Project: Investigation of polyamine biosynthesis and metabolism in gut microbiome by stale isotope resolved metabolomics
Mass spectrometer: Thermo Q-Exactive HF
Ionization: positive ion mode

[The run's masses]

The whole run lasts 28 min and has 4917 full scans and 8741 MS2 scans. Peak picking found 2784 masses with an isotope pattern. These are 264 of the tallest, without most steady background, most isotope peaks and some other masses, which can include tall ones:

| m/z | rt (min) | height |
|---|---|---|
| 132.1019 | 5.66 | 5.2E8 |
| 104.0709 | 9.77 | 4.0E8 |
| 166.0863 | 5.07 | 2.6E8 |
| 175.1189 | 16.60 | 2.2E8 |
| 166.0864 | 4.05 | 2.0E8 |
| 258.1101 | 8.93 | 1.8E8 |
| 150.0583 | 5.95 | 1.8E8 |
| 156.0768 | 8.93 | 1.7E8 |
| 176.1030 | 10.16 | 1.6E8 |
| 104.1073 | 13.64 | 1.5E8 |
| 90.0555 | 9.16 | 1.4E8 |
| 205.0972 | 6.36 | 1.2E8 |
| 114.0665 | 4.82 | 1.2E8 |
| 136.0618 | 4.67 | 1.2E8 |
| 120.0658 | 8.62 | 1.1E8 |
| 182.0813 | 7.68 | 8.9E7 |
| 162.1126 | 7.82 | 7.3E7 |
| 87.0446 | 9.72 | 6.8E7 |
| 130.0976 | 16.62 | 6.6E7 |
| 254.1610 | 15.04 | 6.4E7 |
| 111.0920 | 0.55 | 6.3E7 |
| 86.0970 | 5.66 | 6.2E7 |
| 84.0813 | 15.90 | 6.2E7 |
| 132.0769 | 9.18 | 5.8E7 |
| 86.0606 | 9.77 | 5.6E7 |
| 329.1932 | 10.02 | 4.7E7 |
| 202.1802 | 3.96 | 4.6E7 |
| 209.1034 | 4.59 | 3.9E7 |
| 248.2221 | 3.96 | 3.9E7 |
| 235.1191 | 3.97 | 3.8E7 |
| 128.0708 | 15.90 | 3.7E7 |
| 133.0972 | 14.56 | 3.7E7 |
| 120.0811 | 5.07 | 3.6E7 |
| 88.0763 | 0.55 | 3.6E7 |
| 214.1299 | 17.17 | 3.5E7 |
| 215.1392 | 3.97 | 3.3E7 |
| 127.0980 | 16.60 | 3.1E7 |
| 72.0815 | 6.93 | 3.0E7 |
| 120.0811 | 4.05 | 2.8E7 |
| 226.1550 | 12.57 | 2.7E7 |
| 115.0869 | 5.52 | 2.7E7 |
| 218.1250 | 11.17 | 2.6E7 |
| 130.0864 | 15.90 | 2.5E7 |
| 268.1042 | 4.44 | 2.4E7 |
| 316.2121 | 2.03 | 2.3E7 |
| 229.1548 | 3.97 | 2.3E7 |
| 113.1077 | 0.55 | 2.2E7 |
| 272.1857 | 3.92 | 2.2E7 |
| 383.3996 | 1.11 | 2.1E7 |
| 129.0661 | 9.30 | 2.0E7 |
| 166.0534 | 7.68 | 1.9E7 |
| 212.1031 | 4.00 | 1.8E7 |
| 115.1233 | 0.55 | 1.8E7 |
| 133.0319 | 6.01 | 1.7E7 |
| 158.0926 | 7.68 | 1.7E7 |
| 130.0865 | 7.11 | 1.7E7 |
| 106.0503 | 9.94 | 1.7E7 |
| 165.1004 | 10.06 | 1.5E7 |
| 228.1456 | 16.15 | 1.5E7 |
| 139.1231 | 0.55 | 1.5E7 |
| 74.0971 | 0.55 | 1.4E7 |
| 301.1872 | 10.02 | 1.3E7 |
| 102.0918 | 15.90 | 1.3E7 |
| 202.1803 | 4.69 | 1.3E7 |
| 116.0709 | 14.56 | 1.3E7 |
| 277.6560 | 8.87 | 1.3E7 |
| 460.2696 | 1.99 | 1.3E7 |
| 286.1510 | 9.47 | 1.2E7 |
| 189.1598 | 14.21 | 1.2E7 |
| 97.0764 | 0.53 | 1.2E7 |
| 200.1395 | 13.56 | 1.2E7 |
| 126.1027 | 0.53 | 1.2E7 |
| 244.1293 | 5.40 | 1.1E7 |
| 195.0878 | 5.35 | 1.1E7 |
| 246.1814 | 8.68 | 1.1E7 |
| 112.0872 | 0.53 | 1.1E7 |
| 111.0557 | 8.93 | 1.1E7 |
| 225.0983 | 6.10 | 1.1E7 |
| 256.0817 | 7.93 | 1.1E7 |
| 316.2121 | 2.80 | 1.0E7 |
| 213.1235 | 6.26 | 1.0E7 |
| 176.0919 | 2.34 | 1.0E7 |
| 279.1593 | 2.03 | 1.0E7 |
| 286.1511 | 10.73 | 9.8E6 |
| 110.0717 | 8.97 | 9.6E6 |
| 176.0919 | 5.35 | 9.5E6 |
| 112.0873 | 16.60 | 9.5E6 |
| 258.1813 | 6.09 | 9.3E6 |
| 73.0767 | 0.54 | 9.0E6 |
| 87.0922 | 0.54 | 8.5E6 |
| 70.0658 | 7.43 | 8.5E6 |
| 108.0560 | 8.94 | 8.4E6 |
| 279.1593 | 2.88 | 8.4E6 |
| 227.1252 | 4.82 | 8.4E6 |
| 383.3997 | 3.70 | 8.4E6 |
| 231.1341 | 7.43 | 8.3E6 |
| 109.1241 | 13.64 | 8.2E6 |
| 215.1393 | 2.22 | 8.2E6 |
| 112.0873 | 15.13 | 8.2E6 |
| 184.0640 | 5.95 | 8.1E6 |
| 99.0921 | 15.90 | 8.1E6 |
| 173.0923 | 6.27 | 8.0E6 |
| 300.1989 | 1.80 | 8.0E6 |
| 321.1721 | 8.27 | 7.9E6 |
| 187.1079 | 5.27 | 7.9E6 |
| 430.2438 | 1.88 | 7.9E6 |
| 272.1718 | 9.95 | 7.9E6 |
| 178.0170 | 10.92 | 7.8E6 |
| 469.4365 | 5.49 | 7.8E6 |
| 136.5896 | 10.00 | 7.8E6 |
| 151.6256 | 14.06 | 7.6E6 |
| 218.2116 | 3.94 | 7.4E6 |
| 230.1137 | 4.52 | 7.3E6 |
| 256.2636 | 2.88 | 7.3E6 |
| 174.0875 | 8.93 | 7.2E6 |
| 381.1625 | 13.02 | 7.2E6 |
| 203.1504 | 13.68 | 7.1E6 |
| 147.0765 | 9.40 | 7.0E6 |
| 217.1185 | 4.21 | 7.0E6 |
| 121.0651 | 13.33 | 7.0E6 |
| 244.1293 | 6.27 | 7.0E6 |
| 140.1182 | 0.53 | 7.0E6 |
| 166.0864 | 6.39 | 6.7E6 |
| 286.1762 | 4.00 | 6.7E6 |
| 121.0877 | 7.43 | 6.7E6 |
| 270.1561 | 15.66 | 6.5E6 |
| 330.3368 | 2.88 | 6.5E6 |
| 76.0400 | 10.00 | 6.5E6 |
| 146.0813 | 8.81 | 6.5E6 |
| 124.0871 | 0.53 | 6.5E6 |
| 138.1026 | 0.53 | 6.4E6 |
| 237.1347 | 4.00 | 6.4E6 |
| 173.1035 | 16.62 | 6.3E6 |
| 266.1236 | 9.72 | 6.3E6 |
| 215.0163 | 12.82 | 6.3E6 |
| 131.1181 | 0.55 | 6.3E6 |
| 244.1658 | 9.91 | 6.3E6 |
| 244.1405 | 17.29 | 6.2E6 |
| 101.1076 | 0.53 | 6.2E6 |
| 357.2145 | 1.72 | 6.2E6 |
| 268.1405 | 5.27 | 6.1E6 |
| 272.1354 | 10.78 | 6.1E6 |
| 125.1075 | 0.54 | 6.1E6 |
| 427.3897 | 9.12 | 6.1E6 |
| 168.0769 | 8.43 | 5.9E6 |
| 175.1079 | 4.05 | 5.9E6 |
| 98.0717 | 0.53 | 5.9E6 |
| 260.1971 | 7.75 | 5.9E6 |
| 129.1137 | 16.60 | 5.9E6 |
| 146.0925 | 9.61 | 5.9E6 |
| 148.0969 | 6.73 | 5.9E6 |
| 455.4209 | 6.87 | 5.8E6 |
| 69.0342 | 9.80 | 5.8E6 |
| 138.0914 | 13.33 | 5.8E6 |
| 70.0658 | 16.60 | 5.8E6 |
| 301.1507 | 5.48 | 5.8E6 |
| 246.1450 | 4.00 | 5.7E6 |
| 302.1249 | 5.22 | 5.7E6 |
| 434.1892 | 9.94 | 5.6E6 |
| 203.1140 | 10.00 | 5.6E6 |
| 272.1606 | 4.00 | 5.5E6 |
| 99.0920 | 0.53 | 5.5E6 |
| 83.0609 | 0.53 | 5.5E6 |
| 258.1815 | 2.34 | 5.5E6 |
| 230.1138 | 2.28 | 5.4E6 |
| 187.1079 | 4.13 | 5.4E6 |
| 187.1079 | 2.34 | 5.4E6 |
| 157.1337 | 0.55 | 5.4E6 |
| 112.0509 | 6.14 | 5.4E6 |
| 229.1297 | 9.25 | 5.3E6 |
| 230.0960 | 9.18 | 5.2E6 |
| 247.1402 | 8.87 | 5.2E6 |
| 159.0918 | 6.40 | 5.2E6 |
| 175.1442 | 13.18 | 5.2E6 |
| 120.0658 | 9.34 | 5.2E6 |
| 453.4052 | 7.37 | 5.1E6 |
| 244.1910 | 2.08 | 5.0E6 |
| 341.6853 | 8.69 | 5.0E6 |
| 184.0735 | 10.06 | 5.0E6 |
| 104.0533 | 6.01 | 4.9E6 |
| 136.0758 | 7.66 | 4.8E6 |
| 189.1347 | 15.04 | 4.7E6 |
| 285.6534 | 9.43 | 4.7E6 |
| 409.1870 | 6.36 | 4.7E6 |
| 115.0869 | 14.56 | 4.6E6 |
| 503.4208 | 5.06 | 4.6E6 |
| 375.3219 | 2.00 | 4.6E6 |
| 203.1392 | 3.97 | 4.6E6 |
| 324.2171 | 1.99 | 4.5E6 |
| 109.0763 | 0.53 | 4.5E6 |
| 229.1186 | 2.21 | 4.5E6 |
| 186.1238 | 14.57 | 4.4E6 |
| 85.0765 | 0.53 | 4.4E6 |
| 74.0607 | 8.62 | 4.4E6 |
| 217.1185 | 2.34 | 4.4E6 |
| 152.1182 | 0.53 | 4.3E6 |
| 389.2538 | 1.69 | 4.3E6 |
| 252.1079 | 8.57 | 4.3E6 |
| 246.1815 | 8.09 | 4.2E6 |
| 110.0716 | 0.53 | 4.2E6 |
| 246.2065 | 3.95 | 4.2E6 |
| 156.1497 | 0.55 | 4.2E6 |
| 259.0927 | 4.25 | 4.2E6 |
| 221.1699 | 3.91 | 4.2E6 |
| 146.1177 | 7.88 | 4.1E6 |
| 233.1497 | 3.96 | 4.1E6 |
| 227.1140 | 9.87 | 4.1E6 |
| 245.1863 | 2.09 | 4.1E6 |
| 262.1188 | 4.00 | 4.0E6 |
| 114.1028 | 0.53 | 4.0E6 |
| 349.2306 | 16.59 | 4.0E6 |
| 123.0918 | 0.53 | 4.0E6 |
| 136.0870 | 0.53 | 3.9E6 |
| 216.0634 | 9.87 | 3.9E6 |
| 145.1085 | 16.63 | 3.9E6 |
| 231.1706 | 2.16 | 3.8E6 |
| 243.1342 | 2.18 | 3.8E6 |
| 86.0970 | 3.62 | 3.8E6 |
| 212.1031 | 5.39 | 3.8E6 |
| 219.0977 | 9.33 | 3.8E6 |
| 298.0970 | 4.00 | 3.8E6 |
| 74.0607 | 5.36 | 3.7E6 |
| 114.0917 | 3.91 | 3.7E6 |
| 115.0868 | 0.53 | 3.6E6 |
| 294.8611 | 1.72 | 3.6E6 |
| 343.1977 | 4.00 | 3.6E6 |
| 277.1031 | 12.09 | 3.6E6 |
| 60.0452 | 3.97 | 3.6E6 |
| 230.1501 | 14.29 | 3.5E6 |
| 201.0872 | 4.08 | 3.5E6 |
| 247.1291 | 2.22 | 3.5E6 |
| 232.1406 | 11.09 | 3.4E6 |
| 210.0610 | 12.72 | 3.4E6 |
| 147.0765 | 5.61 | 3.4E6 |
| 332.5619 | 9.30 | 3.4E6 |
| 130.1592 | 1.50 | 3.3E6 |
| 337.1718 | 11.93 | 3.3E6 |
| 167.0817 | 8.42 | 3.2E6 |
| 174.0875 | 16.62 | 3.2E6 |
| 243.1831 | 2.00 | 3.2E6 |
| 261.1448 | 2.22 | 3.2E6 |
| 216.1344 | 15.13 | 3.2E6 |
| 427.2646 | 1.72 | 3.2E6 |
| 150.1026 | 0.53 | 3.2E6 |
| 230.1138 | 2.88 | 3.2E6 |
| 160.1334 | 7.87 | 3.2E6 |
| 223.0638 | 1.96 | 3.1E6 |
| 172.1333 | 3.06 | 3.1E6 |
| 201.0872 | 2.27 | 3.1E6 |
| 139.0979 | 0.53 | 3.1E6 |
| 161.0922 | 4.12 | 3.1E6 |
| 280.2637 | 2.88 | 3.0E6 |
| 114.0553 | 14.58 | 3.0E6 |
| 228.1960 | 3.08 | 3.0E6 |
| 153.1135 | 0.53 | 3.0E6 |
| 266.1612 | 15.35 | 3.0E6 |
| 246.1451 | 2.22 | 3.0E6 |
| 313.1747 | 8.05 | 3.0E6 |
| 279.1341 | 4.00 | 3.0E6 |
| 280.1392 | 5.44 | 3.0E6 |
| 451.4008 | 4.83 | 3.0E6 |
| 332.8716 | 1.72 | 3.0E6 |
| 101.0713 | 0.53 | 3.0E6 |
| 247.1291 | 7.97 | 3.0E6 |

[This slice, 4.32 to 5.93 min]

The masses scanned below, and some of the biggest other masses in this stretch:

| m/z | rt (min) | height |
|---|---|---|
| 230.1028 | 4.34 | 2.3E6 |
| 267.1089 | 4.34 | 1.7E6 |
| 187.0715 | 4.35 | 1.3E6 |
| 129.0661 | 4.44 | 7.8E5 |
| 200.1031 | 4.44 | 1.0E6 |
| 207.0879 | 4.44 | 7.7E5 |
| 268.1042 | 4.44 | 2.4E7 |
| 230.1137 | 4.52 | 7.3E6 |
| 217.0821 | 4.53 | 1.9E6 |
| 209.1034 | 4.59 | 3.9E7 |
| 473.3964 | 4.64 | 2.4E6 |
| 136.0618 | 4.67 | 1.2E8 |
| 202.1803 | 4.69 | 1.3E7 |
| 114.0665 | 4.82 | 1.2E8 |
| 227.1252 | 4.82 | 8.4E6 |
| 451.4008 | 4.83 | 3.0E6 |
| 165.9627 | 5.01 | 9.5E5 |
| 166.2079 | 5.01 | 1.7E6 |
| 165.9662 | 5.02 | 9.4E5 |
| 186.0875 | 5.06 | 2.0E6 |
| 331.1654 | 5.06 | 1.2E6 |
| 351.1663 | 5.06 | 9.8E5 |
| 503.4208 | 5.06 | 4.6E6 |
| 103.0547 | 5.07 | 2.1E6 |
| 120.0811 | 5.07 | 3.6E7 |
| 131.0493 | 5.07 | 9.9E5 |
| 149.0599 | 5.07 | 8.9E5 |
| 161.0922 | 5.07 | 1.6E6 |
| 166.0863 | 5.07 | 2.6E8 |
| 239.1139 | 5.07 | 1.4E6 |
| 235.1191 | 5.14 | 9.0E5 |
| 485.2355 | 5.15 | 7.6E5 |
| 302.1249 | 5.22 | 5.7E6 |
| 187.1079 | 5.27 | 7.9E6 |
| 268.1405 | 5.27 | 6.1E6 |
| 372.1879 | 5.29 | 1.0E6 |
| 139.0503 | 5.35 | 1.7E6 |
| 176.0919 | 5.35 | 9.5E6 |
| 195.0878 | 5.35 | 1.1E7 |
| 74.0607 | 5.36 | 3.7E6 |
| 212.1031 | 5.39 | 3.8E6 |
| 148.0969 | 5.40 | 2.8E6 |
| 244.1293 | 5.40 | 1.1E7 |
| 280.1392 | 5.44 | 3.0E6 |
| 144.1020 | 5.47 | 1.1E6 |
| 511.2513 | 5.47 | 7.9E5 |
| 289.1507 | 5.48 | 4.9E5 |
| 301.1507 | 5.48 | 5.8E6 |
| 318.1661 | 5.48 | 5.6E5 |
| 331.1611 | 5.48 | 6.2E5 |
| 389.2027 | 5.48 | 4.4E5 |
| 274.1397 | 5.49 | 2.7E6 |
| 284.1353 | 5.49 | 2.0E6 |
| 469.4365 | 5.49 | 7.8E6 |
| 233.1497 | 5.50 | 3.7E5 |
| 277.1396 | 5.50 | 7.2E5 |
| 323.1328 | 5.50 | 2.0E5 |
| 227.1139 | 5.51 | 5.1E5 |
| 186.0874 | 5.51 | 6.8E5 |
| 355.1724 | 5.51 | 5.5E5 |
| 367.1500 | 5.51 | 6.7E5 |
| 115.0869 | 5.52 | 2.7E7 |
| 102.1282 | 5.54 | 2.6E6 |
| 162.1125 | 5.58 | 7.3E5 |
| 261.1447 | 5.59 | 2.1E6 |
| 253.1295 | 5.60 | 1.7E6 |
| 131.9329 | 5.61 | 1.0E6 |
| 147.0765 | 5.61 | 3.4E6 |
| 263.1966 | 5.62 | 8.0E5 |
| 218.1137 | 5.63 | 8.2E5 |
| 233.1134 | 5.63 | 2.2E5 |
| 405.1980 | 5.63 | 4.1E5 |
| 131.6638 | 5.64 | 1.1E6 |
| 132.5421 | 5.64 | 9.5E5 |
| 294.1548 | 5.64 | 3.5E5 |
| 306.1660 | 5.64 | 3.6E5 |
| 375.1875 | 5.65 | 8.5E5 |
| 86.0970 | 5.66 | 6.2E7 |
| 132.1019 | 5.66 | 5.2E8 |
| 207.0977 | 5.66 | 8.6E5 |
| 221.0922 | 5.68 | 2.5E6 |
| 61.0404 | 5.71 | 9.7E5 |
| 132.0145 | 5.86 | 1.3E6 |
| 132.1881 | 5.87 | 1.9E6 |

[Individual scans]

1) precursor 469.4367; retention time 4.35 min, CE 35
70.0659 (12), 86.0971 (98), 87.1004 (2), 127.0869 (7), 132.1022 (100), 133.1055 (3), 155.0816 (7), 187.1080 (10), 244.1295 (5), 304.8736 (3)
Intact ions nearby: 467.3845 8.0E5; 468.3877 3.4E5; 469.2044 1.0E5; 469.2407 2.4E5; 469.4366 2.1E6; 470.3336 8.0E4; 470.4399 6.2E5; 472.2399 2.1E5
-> Tentative composition C28H57N2O3+. Confidence 0.87.
Fragment ions: m/z 70.0659 C4H8N+; m/z 86.0971 C5H12N+; m/z 127.0869 C6H11N2O+; m/z 132.1022 C6H14NO2+; m/z 155.0816 C7H11N2O2+; m/z 187.1080 C8H15N2O3+

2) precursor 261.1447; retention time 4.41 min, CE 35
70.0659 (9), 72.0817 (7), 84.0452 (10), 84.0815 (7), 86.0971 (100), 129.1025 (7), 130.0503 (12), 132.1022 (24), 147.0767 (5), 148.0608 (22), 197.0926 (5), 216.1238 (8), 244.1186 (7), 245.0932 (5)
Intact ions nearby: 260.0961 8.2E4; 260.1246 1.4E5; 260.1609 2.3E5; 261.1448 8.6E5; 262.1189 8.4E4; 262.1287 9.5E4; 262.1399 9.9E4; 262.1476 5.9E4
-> Likely formula C11H20N2O5 ([M+H]+, ion C11H21N2O5+). This scan alone may not settle the call. Confidence 0.89.
Fragment ions: m/z 70.0659 C4H8N+; m/z 72.0817 C4H10N+; m/z 84.0452 C4H6NO+; m/z 84.0815 C5H10N+; m/z 86.0971 C5H12N+; m/z 129.1025 C6H13N2O+; m/z 130.0503 C5H8NO3+; m/z 132.1022 C6H14NO2+; m/z 147.0767 C5H11N2O3+; m/z 148.0608 C5H10NO4+; m/z 197.0926 C9H13N2O3+; m/z 216.1238 C10H18NO4+ loss of CH3NO; m/z 244.1186 C11H18NO5+ loss of NH3

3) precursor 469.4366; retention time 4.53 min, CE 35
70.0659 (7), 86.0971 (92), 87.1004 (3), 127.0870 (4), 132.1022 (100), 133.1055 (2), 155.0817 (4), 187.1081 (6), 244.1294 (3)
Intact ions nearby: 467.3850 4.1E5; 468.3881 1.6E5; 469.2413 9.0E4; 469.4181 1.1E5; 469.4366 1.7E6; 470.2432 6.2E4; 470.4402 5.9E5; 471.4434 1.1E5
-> Tentative composition C28H57N2O3+. Confidence 0.87.
Fragment ions: m/z 70.0659 C4H8N+; m/z 86.0971 C5H12N+; m/z 127.0870 C6H11N2O+; m/z 132.1022 C6H14NO2+; m/z 155.0817 C7H11N2O2+; m/z 187.1081 C8H15N2O3+

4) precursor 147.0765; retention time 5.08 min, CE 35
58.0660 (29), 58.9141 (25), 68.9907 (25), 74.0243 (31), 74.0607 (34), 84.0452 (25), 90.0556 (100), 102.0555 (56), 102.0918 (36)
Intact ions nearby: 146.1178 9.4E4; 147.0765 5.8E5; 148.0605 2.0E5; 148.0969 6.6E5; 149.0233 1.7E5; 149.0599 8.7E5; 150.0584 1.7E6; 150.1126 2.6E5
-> Ion formula C5H11N2O3+; adduct and structure open. May be an in-source fragment. Confidence 1.00.
Fragment ions: m/z 58.0660 C3H8N+ loss of C2H3NO3; m/z 74.0243 C2H4NO2+ loss of C3H7NO; m/z 74.0607 C3H8NO+ loss of C2H3NO2; m/z 84.0452 C4H6NO+ loss of CH5NO2; m/z 90.0556 C3H8NO2+ loss of C2H3NO; m/z 102.0555 C4H8NO2+ loss of CH3NO

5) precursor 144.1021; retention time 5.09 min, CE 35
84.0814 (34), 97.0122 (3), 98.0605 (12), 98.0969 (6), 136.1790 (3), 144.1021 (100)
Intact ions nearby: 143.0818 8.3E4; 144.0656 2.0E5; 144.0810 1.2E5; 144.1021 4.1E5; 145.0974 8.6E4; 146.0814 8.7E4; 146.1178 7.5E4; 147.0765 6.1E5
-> Ion formula C7H14NO2+; adduct and structure open. Confidence 1.00.
Fragment ions: m/z 84.0814 C5H10N+ loss of C2H4O2; m/z 98.0605 C5H8NO+ loss of C2H6O; m/z 98.0969 C6H12N+ loss of CH2O2; m/z 144.1021 precursor

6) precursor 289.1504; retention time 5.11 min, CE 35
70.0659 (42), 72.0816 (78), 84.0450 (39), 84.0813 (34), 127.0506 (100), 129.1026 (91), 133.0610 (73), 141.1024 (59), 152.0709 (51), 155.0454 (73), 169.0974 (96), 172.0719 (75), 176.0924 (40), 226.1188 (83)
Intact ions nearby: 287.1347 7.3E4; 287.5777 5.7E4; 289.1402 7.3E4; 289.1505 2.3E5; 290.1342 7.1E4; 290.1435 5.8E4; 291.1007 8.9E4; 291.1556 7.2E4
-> Likely formula C11H20N4O5 ([M+H]+, ion C11H21N4O5+). Confidence 0.96.
Possible structures for C11H20N4O5 [M+H]+ (probability): Gly-Asn-Val, CC(C)C(NC(=O)C(CC(N)=O)NC(=O)CN)C(=O)O 49%; something else 51%
Fragment ions: m/z 70.0659 C4H8N+; m/z 72.0816 C4H10N+; m/z 84.0450 C4H6NO+; m/z 84.0813 C5H10N+; m/z 127.0506 C5H7N2O2+; m/z 129.1026 C6H13N2O+; m/z 133.0610 C4H9N2O3+; m/z 141.1024 C7H13N2O+; m/z 152.0709 C8H10NO2+; m/z 155.0454 C6H7N2O3+; m/z 169.0974 C8H13N2O2+; m/z 172.0719 C6H10N3O3+; m/z 176.0924 C7H14NO4+; m/z 226.1188 C10H16N3O3+ loss of CH5NO2

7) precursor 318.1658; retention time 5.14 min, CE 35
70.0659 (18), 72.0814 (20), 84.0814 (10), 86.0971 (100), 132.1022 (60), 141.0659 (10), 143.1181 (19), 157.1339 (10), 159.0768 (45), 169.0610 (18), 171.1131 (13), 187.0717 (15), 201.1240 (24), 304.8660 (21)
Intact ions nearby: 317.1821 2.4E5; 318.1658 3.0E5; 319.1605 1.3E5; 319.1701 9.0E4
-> Likely formula C13H23N3O6 ([M+H]+, ion C13H24N3O6+). Confidence 0.98.
Fragment ions: m/z 70.0659 C4H8N+; m/z 72.0814 C4H10N+; m/z 84.0814 C5H10N+; m/z 86.0971 C5H12N+; m/z 132.1022 C6H14NO2+; m/z 141.0659 C6H9N2O2+; m/z 143.1181 C7H15N2O+; m/z 157.1339 C8H17N2O+; m/z 159.0768 C6H11N2O3+; m/z 169.0610 C7H9N2O3+; m/z 171.1131 C8H15N2O2+; m/z 187.0717 C7H11N2O4+; m/z 201.1240 C9H17N2O3+

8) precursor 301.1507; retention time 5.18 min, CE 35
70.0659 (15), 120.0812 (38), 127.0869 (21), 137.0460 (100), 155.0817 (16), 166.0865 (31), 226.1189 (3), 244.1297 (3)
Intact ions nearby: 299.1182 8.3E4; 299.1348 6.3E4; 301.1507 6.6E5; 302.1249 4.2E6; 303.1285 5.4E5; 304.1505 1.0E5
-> Likely formula C12H20N4O5 ([M+H]+, ion C12H21N4O5+). Confidence 0.98.
Possible structures for C12H20N4O5 [M+H]+ (probability): CC(NC(=O)C1CCCN1C(=O)CN)C(=O)NCC(=O)O (in silico) 15%; something else 85%
Fragment ions: m/z 70.0659 C4H8N+; m/z 120.0812 C8H10N+; m/z 127.0869 C6H11N2O+; m/z 137.0460 C5H5N4O+; m/z 155.0817 C7H11N2O2+; m/z 166.0865 C9H12NO2+

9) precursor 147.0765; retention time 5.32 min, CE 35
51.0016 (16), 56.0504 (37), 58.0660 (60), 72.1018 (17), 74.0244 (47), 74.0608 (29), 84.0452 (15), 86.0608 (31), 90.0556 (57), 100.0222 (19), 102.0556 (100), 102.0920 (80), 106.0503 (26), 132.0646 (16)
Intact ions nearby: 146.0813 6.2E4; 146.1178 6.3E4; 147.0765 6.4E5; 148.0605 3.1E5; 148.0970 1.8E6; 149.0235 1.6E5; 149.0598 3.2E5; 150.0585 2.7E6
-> Likely formula C5H10N2O3 ([M+H]+, ion C5H11N2O3+). Confidence 0.85. Class: Carboxylic acids and derivatives.
Fragment ions: m/z 56.0504 C3H6N+ loss of C2H5NO3; m/z 58.0660 C3H8N+ loss of C2H3NO3; m/z 74.0244 C2H4NO2+ loss of C3H7NO; m/z 74.0608 C3H8NO+ loss of C2H3NO2; m/z 84.0452 C4H6NO+ loss of CH5NO2; m/z 86.0608 C4H8NO+ loss of CH3NO2; m/z 90.0556 C3H8NO2+ loss of C2H3NO; m/z 102.0556 C4H8NO2+ loss of CH3NO; m/z 106.0503 C3H8NO3+ loss of C2H3N

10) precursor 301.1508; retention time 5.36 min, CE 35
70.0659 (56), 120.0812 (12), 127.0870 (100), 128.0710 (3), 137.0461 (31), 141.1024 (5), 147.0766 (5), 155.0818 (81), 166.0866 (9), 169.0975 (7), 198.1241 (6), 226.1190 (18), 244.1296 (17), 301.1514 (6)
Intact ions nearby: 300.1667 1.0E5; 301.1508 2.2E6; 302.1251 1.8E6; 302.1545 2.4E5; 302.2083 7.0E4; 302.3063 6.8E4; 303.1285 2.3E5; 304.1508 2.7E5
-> Ion formula C12H21N4O5+; adduct and structure open. Confidence 0.99.
Fragment ions: m/z 70.0659 C4H8N+; m/z 120.0812 C8H10N+; m/z 127.0870 C6H11N2O+; m/z 137.0461 C5H5N4O+; m/z 141.1024 C7H13N2O+; m/z 147.0766 C5H11N2O3+; m/z 155.0818 C7H11N2O2+; m/z 166.0866 C9H12NO2+; m/z 169.0975 C8H13N2O2+; m/z 198.1241 C9H16N3O2+; m/z 226.1190 C10H16N3O3+ loss of C2H5NO2; m/z 244.1296 C10H18N3O4+ loss of C2H3NO; m/z 301.1514 precursor

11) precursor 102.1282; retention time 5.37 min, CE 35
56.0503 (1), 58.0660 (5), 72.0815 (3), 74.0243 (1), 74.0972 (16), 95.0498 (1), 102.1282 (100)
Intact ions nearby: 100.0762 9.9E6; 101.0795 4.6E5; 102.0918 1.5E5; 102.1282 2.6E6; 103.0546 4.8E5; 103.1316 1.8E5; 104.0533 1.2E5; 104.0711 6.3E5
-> Likely formula C6H15N ([M+H]+, ion C6H16N+). Confidence 0.92. Class: Organonitrogen compounds.
Possible structures for C6H15N [M+H]+ (probability): Triethylamine, CCN(CC)CC 45%; something else 55%
Fragment ions: m/z 58.0660 C3H8N+ loss of C3H8; m/z 72.0815 C4H10N+ loss of C2H6; m/z 74.0972 C4H12N+ loss of C2H4; m/z 102.1282 precursor

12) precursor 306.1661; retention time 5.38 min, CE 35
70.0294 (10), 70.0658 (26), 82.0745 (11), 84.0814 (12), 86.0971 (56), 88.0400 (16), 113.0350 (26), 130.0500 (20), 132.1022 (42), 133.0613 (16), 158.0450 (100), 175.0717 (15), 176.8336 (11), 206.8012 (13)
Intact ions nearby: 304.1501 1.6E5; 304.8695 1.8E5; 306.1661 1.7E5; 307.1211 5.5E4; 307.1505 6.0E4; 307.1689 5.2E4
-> Tentative composition C12H24N3O6+. Confidence 0.65.
Fragment ions: m/z 70.0294 C3H4NO+; m/z 70.0658 C4H8N+; m/z 84.0814 C5H10N+; m/z 86.0971 C5H12N+; m/z 88.0400 C3H6NO2+; m/z 113.0350 C4H5N2O2+; m/z 130.0500 C5H8NO3+; m/z 132.1022 C6H14NO2+; m/z 133.0613 C4H9N2O3+; m/z 158.0450 C6H8NO4+; m/z 175.0717 C6H11N2O4+

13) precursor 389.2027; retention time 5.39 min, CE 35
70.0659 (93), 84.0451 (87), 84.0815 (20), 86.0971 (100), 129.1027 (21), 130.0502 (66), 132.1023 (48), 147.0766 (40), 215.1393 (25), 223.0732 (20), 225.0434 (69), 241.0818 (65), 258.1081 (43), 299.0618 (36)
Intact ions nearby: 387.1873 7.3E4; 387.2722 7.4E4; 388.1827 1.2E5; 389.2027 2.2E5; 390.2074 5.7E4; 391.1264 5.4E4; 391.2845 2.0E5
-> Tentative composition C16H29N4O7+. This spectrum alone may not be enough to confirm it. Confidence 0.69.
Fragment ions: m/z 70.0659 C4H8N+; m/z 84.0451 C4H6NO+; m/z 84.0815 C5H10N+; m/z 86.0971 C5H12N+; m/z 129.1027 C6H13N2O+; m/z 130.0502 C5H8NO3+; m/z 132.1023 C6H14NO2+; m/z 147.0766 C5H11N2O3+; m/z 215.1393 C10H19N2O3+

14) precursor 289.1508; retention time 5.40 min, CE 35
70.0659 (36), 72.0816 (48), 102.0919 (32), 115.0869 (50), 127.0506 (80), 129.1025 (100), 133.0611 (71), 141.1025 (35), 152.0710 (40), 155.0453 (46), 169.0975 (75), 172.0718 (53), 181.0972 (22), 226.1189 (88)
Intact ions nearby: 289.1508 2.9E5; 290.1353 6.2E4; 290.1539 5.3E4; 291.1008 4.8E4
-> Likely formula C11H20N4O5 ([M+H]+, ion C11H21N4O5+). Confidence 0.96.
Possible structures for C11H20N4O5 [M+H]+ (probability): Gly-Asn-Val, CC(C)C(NC(=O)C(CC(N)=O)NC(=O)CN)C(=O)O 49%; something else 51%
Fragment ions: m/z 70.0659 C4H8N+; m/z 72.0816 C4H10N+; m/z 102.0919 C5H12NO+; m/z 115.0869 C5H11N2O+; m/z 127.0506 C5H7N2O2+; m/z 129.1025 C6H13N2O+; m/z 133.0611 C4H9N2O3+; m/z 141.1025 C7H13N2O+; m/z 152.0710 C8H10NO2+; m/z 155.0453 C6H7N2O3+; m/z 169.0975 C8H13N2O2+; m/z 172.0718 C6H10N3O3+; m/z 181.0972 C9H13N2O2+; m/z 226.1189 C10H16N3O3+ loss of CH5NO2

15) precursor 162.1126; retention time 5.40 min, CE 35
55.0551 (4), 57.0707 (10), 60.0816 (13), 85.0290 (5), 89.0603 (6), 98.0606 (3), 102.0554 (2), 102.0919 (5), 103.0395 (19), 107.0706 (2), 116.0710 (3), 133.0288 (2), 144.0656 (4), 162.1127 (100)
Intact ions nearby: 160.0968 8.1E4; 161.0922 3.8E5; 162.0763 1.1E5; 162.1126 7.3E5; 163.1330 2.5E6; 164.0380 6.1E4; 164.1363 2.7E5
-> Ion formula C7H16NO3+; adduct and structure open. Confidence 1.00.
Fragment ions: m/z 55.0551 C4H7+; m/z 57.0707 C4H9+; m/z 60.0816 C3H10N+; m/z 85.0290 C4H5O2+; m/z 89.0603 C4H9O2+ loss of C3H7NO; m/z 98.0606 C5H8NO+; m/z 102.0554 C4H8NO2+ loss of C3H8O; m/z 102.0919 C5H12NO+ loss of C2H4O2; m/z 103.0395 C4H7O3+ loss of C3H9N; m/z 107.0706 C4H11O3+ loss of C3H5N; m/z 116.0710 C5H10NO2+ loss of C2H6O; m/z 162.1127 precursor

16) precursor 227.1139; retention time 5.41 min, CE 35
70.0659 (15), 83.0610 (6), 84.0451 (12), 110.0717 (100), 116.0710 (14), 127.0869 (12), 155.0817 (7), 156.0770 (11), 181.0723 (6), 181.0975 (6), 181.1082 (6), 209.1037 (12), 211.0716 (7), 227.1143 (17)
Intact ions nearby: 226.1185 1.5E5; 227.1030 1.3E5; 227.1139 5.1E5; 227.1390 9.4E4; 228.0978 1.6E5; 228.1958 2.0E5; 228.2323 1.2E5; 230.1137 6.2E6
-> Likely formula C9H14N4O3 ([M+H]+, ion C9H15N4O3+). Confidence 0.96.
Possible structures for C9H14N4O3 [M+H]+ (probability): Alanylhistidine, CC(N)C(=O)NC(Cc1cnc[nH]1)C(=O)O 7%; CC(NC(=O)C(N)Cc1cnc[nH]1)C(=O)O 4%; Carnosine, NCCC(=O)NC(Cc1cnc[nH]1)C(=O)O 4%; something else 85%
Fragment ions: m/z 70.0659 C4H8N+; m/z 83.0610 C4H7N2+; m/z 84.0451 C4H6NO+; m/z 110.0717 C5H8N3+; m/z 116.0710 C5H10NO2+; m/z 127.0869 C6H11N2O+; m/z 155.0817 C7H11N2O2+ loss of C2H4N2O; m/z 156.0770 C6H10N3O2+ loss of C3H5NO; m/z 181.0723 C7H9N4O2+ loss of C2H6O; m/z 181.1082 C8H13N4O+ loss of CH2O2; m/z 209.1037 C9H13N4O2+ loss of H2O; m/z 227.1143 precursor

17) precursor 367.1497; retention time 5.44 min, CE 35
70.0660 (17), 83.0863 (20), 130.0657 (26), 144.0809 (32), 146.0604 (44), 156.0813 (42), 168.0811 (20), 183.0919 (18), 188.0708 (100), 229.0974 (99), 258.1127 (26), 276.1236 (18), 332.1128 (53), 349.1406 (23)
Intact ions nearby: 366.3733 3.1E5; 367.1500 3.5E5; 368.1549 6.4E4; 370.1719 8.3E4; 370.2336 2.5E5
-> [M+H]+ of C17H22N2O7; probably 1-beta-D-Glucopyranosyl-L-tryptophan, NC(Cc1cn(C2OC(CO)C(O)C(O)C2O)c2ccccc12)C(=O)O or a near isomer. Confidence 0.82.
Fragment ions: m/z 70.0660 C4H8N+; m/z 83.0863 C6H11+; m/z 130.0657 C9H8N+; m/z 144.0809 C10H10N+; m/z 146.0604 C9H8NO+; m/z 156.0813 C11H10N+; m/z 168.0811 C12H10N+; m/z 183.0919 C12H11N2+; m/z 188.0708 C11H10NO2+; m/z 229.0974 C13H13N2O2+; m/z 258.1127 C15H16NO3+; m/z 276.1236 C15H18NO4+ loss of C2H5NO3; m/z 349.1406 C17H21N2O6+ loss of H2O

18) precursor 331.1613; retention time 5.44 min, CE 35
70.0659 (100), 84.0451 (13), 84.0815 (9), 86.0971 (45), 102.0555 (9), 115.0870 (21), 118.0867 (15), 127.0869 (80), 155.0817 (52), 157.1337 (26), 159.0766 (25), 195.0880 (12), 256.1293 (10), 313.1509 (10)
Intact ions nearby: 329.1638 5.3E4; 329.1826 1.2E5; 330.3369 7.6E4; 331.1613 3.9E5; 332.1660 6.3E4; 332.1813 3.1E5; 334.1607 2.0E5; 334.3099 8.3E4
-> Likely formula C13H22N4O6 ([M+H]+, ion C13H23N4O6+). Confidence 0.96. Class: Polypeptides.
Fragment ions: m/z 70.0659 C4H8N+; m/z 84.0451 C4H6NO+; m/z 84.0815 C5H10N+; m/z 86.0971 C5H12N+; m/z 102.0555 C4H8NO2+; m/z 115.0870 C5H11N2O+; m/z 118.0867 C5H12NO2+; m/z 127.0869 C6H11N2O+; m/z 155.0817 C7H11N2O2+; m/z 157.1337 C8H17N2O+; m/z 159.0766 C6H11N2O3+; m/z 256.1293 C11H18N3O4+ loss of C2H5NO2; m/z 313.1509 C13H21N4O5+ loss of H2O

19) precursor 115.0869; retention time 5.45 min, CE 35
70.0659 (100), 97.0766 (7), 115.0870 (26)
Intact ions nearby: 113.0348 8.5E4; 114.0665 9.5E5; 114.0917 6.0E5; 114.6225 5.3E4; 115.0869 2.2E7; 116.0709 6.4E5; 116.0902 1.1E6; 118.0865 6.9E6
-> Ion formula C5H11N2O+; adduct and structure open. Confidence 1.00.
Fragment ions: m/z 70.0659 C4H8N+ loss of CH3NO; m/z 97.0766 C5H9N2+ loss of H2O; m/z 115.0870 precursor

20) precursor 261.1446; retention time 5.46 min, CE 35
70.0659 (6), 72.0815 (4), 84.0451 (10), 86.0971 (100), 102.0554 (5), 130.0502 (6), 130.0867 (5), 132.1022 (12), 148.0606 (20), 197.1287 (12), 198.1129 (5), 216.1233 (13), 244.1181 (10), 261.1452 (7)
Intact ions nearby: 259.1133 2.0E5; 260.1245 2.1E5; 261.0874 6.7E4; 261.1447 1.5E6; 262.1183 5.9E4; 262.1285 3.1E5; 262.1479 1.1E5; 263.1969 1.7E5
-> C11H20N2O5, [M+H]+: Leu-Glu or an isomer (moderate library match). C(CC(NC(=O)C(N)CC(C)C)C(=O)O)C(=O)O Alternative with the same formula: gamma-Glutamylleucine (CC(C)CC(NC(=O)CCC(N)C(=O)O)C(=O)O).
Fragment ions: m/z 70.0659 C4H8N+; m/z 72.0815 C4H10N+; m/z 84.0451 C4H6NO+; m/z 86.0971 C5H12N+; m/z 102.0554 C4H8NO2+; m/z 130.0502 C5H8NO3+; m/z 130.0867 C6H12NO2+; m/z 148.0606 C5H10NO4+; m/z 261.1452 precursor

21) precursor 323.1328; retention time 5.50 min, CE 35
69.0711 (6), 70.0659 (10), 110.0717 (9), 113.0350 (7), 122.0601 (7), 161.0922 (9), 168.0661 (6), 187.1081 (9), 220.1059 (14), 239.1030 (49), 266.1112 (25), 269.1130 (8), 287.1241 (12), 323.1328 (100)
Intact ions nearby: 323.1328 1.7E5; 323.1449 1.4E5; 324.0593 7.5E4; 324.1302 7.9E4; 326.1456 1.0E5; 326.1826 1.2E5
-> This mass peaks at the same time as that of scan 8, and the two masses fit one molecule, C12H20N4O5, as [M+H]+ there and [M+Na]+ here. That would make the ion C12H20N4NaO5+.
Fragment ions: m/z 69.0711 C5H9+; m/z 70.0659 C4H8N+; m/z 110.0717 C5H8N3+; m/z 113.0350 C4H5N2O2+; m/z 122.0601 C7H8NO+; m/z 161.0922 C6H13N2O3+; m/z 168.0661 C8H10NO3+; m/z 187.1081 C8H15N2O3+; m/z 220.1059 C9H15N3NaO2+; m/z 239.1030 C11H15N2O4+ loss of CH5N2NaO; m/z 266.1112 C10H17N3NaO4+ loss of C2H3NO; m/z 323.1328 precursor

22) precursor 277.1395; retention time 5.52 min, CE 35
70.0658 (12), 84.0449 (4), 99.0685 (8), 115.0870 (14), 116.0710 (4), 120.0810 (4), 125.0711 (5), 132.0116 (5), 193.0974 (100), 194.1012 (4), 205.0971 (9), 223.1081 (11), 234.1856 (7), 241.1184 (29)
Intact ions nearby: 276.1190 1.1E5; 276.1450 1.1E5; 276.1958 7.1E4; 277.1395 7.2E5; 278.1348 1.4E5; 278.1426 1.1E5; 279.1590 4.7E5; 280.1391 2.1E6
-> Likely formula C11H20N2O6 ([M+H]+, ion C11H21N2O6+). Confidence 0.76.
Possible structures for C11H20N2O6 [M+H]+ (probability): O=C(NC1C(O)OC(CO)C(O)C1O)C1CCCN1 10%; O=C1NCCCC1NCC(=O)C(O)C(O)C(O)CO (in silico) 4%; something else 86%
Fragment ions: m/z 70.0658 C4H8N+; m/z 84.0449 C4H6NO+; m/z 115.0870 C5H11N2O+; m/z 120.0810 C8H10N+; m/z 125.0711 C6H9N2O+; m/z 193.0974 C10H13N2O2+; m/z 205.0971 C11H13N2O2+; m/z 223.1081 C11H15N2O3+ loss of 3 H2O; m/z 241.1184 C11H17N2O4+ loss of 2 H2O

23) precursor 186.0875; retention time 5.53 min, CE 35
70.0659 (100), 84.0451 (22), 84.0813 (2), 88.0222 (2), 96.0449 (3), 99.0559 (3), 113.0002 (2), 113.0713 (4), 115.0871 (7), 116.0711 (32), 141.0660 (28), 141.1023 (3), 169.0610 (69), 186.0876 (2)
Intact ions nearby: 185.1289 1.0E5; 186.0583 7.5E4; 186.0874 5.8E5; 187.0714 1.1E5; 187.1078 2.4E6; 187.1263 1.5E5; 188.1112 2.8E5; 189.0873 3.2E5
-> Ion formula C7H12N3O3+; adduct and structure open. Confidence 1.00.
Fragment ions: m/z 70.0659 C4H8N+; m/z 84.0451 C4H6NO+; m/z 113.0713 C5H9N2O+ loss of C2H3NO2; m/z 115.0871 C5H11N2O+ loss of C2HNO2; m/z 116.0711 C5H10NO2+ loss of C2H2N2O; m/z 141.0660 C6H9N2O2+ loss of CH3NO; m/z 169.0610 C7H9N2O3+ loss of NH3; m/z 186.0876 precursor

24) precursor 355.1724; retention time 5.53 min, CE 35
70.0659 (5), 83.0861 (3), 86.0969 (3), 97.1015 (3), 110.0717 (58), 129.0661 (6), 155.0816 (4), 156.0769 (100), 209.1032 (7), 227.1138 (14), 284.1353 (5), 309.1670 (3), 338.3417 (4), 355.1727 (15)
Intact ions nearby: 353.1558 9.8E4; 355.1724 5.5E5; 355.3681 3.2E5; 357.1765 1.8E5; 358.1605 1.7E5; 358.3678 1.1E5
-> Likely formula C14H22N6O5 ([M+H]+, ion C14H23N6O5+). Confidence 0.98. Class: Polypeptides.
Possible structures for C14H22N6O5 [M+H]+ (probability): CC(N)C(=O)NCC(=O)NC(C)C(=O)NC(Cc1cnc[nH]1)C(=O)O (in silico) 12%; something else 88%
Fragment ions: m/z 70.0659 C4H8N+; m/z 110.0717 C5H8N3+; m/z 129.0661 C5H9N2O2+; m/z 155.0816 C7H11N2O2+; m/z 156.0769 C6H10N3O2+; m/z 209.1032 C9H13N4O2+; m/z 227.1138 C9H15N4O3+; m/z 355.1727 precursor

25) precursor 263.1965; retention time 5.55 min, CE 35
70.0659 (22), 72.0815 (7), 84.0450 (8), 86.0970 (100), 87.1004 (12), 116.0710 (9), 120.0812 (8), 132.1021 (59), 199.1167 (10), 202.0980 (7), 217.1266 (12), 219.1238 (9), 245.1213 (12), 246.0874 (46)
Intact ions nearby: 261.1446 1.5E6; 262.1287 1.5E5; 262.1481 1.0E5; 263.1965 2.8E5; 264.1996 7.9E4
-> Ion formula C12H27N2O4+; adduct and structure open. Confidence 1.00. Class: Carboxylic acids and derivatives.
Fragment ions: m/z 70.0659 C4H8N+; m/z 72.0815 C4H10N+; m/z 84.0450 C4H6NO+; m/z 86.0970 C5H12N+; m/z 116.0710 C5H10NO2+; m/z 120.0812 C8H10N+; m/z 132.1021 C6H14NO2+

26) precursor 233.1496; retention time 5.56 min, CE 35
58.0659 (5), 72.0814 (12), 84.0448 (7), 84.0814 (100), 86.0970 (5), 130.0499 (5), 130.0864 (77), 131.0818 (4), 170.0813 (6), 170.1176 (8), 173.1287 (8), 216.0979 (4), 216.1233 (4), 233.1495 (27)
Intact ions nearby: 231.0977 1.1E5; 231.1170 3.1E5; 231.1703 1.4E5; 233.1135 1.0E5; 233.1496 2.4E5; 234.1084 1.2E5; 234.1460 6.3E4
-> Ion formula C10H21N2O4+; adduct and structure open. Confidence 1.00.
Fragment ions: m/z 58.0659 C3H8N+; m/z 72.0814 C4H10N+; m/z 84.0448 C4H6NO+; m/z 84.0814 C5H10N+; m/z 86.0970 C5H12N+; m/z 130.0499 C5H8NO3+; m/z 130.0864 C6H12NO2+; m/z 131.0818 C5H11N2O2+; m/z 170.0813 C8H12NO3+; m/z 170.1176 C9H16NO2+ loss of CH5NO2; m/z 173.1287 C8H17N2O2+ loss of C2H4O2; m/z 216.1233 C10H18NO4+ loss of NH3; m/z 233.1495 precursor

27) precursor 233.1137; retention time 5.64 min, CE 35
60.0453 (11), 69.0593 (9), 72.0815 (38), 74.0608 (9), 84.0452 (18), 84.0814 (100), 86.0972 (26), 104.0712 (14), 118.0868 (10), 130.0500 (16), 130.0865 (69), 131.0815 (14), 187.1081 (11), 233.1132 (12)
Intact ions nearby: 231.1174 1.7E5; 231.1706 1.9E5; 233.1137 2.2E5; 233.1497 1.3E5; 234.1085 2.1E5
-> Likely formula C9H16N2O5 ([M+H]+, ion C9H17N2O5+). Confidence 0.79.
Fragment ions: m/z 60.0453 C2H6NO+; m/z 72.0815 C4H10N+; m/z 74.0608 C3H8NO+; m/z 84.0452 C4H6NO+; m/z 84.0814 C5H10N+; m/z 86.0972 C5H12N+; m/z 104.0712 C4H10NO2+; m/z 118.0868 C5H12NO2+; m/z 130.0500 C5H8NO3+; m/z 130.0865 C6H12NO2+; m/z 131.0815 C5H11N2O2+; m/z 187.1081 C8H15N2O3+ loss of CH2O2; m/z 233.1132 precursor

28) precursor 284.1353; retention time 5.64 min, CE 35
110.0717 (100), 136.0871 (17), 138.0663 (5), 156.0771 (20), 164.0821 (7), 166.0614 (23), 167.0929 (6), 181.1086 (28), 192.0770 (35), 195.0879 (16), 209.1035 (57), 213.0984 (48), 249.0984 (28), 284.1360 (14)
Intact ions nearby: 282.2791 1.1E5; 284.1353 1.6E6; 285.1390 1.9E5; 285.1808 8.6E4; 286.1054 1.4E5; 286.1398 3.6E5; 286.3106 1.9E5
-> Tentatively CC(N)C(=O)NC(Cc1cnc[nH]1)C(=O)NCC(=O)O or a related isomer (C11H17N5O4, [M+H]+). Confidence 0.63.
Fragment ions: m/z 110.0717 C5H8N3+; m/z 136.0871 C7H10N3+; m/z 138.0663 C6H8N3O+; m/z 156.0771 C6H10N3O2+; m/z 164.0821 C8H10N3O+; m/z 166.0614 C7H8N3O2+; m/z 167.0929 C7H11N4O+; m/z 181.1086 C8H13N4O+; m/z 192.0770 C9H10N3O2+ loss of C2H8N2O2; m/z 195.0879 C8H11N4O2+ loss of C3H7NO2; m/z 209.1035 C9H13N4O2+ loss of C2H5NO2; m/z 213.0984 C8H13N4O3+ loss of C3H5NO; m/z 249.0984 C11H13N4O3+ loss of H2O + NH3; m/z 284.1360 precursor

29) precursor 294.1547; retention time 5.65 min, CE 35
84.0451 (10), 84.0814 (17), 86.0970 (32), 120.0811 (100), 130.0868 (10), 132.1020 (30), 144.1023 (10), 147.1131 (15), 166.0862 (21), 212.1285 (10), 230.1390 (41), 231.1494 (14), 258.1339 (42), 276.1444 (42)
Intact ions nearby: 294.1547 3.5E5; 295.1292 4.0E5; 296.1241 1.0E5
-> Likely formula C12H23NO7 ([M+H]+, ion C12H24NO7+). Confidence 0.89. Class: Carboxylic acids and derivatives.
Fragment ions: m/z 84.0451 C4H6NO+; m/z 84.0814 C5H10N+; m/z 86.0970 C5H12N+; m/z 120.0811 C8H10N+; m/z 130.0868 C6H12NO2+; m/z 132.1020 C6H14NO2+; m/z 144.1023 C7H14NO2+; m/z 166.0862 C9H12NO2+; m/z 212.1285 C11H18NO3+; m/z 230.1390 C11H20NO4+ loss of CH2O2 + H2O; m/z 258.1339 C12H20NO5+ loss of 2 H2O; m/z 276.1444 C12H22NO6+ loss of H2O

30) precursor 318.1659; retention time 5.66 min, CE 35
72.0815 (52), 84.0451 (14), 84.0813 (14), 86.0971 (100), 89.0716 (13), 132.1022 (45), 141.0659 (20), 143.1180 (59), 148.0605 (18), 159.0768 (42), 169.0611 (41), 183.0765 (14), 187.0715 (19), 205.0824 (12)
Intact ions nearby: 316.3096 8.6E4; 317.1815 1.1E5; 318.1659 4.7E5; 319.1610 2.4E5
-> Likely formula C13H23N3O6 ([M+H]+, ion C13H24N3O6+). Confidence 0.97.
Fragment ions: m/z 72.0815 C4H10N+; m/z 84.0451 C4H6NO+; m/z 84.0813 C5H10N+; m/z 86.0971 C5H12N+; m/z 89.0716 C3H9N2O+; m/z 132.1022 C6H14NO2+; m/z 141.0659 C6H9N2O2+; m/z 143.1180 C7H15N2O+; m/z 148.0605 C5H10NO4+; m/z 159.0768 C6H11N2O3+; m/z 169.0611 C7H9N2O3+; m/z 183.0765 C8H11N2O3+; m/z 187.0715 C7H11N2O4+; m/z 205.0824 C7H13N2O5+

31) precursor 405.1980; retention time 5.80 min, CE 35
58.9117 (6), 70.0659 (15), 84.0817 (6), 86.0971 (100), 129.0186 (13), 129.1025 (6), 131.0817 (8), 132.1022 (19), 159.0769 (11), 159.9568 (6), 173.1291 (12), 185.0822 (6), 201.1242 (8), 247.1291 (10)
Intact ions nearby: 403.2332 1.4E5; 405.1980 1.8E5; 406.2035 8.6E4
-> Fragments with one fitting formula: 173.1291 C8H17N2O2+, 159.0769 C6H11N2O3+, 132.1022 C6H14NO2+, 131.0817 C5H11N2O2+, 129.1025 C6H13N2O+, 129.0186 C5H5O4+, 86.0971 C5H12N+, 70.0659 C4H8N+. Possible markers: 86.0971 (leucine or isoleucine immonium), 70.0659 (proline immonium).

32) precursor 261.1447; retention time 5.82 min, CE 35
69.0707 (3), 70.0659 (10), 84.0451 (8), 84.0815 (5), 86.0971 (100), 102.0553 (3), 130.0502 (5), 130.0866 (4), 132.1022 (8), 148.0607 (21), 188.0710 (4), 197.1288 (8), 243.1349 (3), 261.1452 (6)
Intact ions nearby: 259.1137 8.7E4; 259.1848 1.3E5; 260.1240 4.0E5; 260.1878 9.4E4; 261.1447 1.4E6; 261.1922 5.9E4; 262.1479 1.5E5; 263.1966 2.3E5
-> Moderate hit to Leu-Glu, CC(C)CC(N)C(=O)NC(CCC(=O)O)C(=O)O; C11H20N2O5 as [M+H]+. The formula is firmer than the structure.
Fragment ions: m/z 69.0707 C5H9+; m/z 70.0659 C4H8N+; m/z 84.0451 C4H6NO+; m/z 84.0815 C5H10N+; m/z 86.0971 C5H12N+; m/z 102.0553 C4H8NO2+; m/z 130.0502 C5H8NO3+; m/z 130.0866 C6H12NO2+; m/z 148.0607 C5H10NO4+; m/z 243.1349 C11H19N2O4+ loss of H2O; m/z 261.1452 precursor

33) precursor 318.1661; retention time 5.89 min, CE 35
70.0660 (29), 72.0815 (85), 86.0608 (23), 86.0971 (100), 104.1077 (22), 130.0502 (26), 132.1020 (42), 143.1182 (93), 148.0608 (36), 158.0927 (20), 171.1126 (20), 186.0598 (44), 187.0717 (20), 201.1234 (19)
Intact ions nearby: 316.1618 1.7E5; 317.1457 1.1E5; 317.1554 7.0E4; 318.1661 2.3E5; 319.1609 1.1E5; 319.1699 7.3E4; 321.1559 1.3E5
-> Likely formula C13H23N3O6 ([M+H]+, ion C13H24N3O6+). Confidence 0.92.
Fragment ions: m/z 70.0660 C4H8N+; m/z 72.0815 C4H10N+; m/z 86.0608 C4H8NO+; m/z 86.0971 C5H12N+; m/z 104.1077 C5H14NO+; m/z 130.0502 C5H8NO3+; m/z 132.1020 C6H14NO2+; m/z 143.1182 C7H15N2O+; m/z 148.0608 C5H10NO4+; m/z 158.0927 C6H12N3O2+; m/z 171.1126 C8H15N2O2+; m/z 187.0717 C7H11N2O4+; m/z 201.1234 C9H17N2O3+

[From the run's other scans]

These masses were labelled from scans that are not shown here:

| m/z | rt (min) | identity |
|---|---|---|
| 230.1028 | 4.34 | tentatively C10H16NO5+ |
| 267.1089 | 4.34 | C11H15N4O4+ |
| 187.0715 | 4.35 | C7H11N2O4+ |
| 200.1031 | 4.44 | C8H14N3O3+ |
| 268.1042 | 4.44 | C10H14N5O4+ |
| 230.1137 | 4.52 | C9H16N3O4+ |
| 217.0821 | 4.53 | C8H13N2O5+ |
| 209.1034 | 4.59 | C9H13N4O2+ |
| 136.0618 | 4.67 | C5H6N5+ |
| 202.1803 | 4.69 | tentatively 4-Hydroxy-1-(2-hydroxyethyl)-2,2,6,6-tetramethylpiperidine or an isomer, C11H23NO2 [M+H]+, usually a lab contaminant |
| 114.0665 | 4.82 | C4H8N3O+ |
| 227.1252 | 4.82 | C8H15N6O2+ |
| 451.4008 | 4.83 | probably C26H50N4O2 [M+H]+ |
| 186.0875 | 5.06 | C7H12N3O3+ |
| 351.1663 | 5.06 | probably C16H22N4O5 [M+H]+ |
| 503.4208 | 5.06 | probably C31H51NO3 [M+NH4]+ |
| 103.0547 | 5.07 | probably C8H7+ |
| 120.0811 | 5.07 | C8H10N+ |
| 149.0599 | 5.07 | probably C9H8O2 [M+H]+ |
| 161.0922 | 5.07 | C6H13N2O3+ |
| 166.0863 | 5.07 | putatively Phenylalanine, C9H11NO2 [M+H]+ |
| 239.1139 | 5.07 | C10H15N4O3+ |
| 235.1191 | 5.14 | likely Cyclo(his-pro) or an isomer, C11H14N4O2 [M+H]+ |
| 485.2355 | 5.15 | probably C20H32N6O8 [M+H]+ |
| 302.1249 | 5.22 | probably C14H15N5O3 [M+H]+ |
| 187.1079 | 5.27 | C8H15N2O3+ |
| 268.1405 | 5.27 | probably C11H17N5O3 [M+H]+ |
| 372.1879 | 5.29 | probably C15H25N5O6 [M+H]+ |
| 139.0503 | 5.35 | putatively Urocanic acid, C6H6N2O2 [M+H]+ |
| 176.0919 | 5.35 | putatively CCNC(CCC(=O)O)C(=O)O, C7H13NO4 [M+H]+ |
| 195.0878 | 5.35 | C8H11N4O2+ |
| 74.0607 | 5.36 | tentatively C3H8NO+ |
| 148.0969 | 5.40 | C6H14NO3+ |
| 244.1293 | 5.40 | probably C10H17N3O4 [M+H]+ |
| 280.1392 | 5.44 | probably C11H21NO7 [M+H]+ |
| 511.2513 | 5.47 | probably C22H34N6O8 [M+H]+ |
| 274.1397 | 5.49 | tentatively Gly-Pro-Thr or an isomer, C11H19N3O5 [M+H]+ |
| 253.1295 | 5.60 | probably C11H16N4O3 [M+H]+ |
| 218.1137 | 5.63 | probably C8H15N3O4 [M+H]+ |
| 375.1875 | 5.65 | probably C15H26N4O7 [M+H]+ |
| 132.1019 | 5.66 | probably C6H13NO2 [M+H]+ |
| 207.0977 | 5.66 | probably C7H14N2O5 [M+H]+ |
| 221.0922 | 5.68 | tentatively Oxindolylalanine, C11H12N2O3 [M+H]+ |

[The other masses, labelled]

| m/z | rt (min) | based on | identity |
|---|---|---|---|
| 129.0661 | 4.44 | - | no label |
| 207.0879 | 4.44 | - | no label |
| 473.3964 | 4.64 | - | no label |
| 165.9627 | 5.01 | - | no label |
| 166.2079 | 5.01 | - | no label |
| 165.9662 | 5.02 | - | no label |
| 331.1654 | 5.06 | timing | probably [2M+H]+ of the molecule that gives 166.0863 (putatively Phenylalanine) |
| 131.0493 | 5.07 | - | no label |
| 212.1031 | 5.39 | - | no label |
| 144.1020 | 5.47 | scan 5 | C7H14NO2+ |
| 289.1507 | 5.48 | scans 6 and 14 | probably C11H20N4O5 [M+H]+ |
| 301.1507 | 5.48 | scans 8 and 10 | probably C12H20N4O5 [M+H]+ |
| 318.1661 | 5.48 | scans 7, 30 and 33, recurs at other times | probably C13H23N3O6 [M+H]+ (perhaps background, or a peak's tail) |
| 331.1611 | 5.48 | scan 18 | probably C13H22N4O6 [M+H]+ |
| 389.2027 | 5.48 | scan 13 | tentatively C16H29N4O7+ |
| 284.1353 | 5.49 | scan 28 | tentatively CC(N)C(=O)NC(Cc1cnc[nH]1)C(=O)NCC(=O)O or an isomer, C11H17N5O4 [M+H]+ |
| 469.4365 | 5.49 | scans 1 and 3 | tentatively C28H57N2O3+ |
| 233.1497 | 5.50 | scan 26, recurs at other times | C10H21N2O4+ (perhaps background, or a peak's tail) |
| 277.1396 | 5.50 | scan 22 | probably C11H20N2O6 [M+H]+ |
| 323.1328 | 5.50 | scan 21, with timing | probably [M+Na]+ of the molecule that gives 301.1507 (C12H20N4O5) |
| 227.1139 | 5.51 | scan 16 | probably C9H14N4O3 [M+H]+ |
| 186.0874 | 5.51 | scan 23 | C7H12N3O3+ |
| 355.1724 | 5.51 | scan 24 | probably C14H22N6O5 [M+H]+ |
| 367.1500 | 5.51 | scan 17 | likely 1-beta-D-Glucopyranosyl-L-tryptophan or an isomer, C17H22N2O7 [M+H]+ |
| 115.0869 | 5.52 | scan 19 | C5H11N2O+ |
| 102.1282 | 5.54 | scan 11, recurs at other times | probably C6H15N [M+H]+ (perhaps background, or a peak's tail) |
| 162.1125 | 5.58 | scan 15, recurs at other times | C7H16NO3+ (perhaps background, or a peak's tail) |
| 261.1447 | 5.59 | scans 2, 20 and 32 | tentatively Leu-Glu or an isomer, C11H20N2O5 [M+H]+ |
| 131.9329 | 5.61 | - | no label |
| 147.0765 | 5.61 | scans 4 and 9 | probably C5H10N2O3 [M+H]+ |
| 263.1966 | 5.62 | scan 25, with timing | probably [2M+H]+ of the molecule that gives 132.1019 (C6H13NO2) |
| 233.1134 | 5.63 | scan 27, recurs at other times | probably C9H16N2O5 [M+H]+ (perhaps background, or a peak's tail) |
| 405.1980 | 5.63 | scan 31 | no label |
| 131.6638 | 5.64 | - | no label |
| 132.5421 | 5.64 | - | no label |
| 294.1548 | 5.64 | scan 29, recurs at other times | probably C12H23NO7 [M+H]+ (perhaps background, or a peak's tail) |
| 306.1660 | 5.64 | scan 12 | tentatively C12H24N3O6+ |
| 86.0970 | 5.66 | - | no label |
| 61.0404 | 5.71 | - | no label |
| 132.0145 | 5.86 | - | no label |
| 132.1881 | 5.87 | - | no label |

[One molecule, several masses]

- At 5.07 min, 2 masses probably come from one molecule, putatively Phenylalanine (C9H11NO2): 166.0863 [M+H]+ and 331.1654 [2M+H]+.
- At 5.48 min, 2 masses probably come from one molecule, C12H20N4O5: 301.1507 [M+H]+ and 323.1328 [M+Na]+.
- At 5.66 min, 2 masses probably come from one molecule, C6H13NO2: 132.1019 [M+H]+ and 263.1966 [2M+H]+.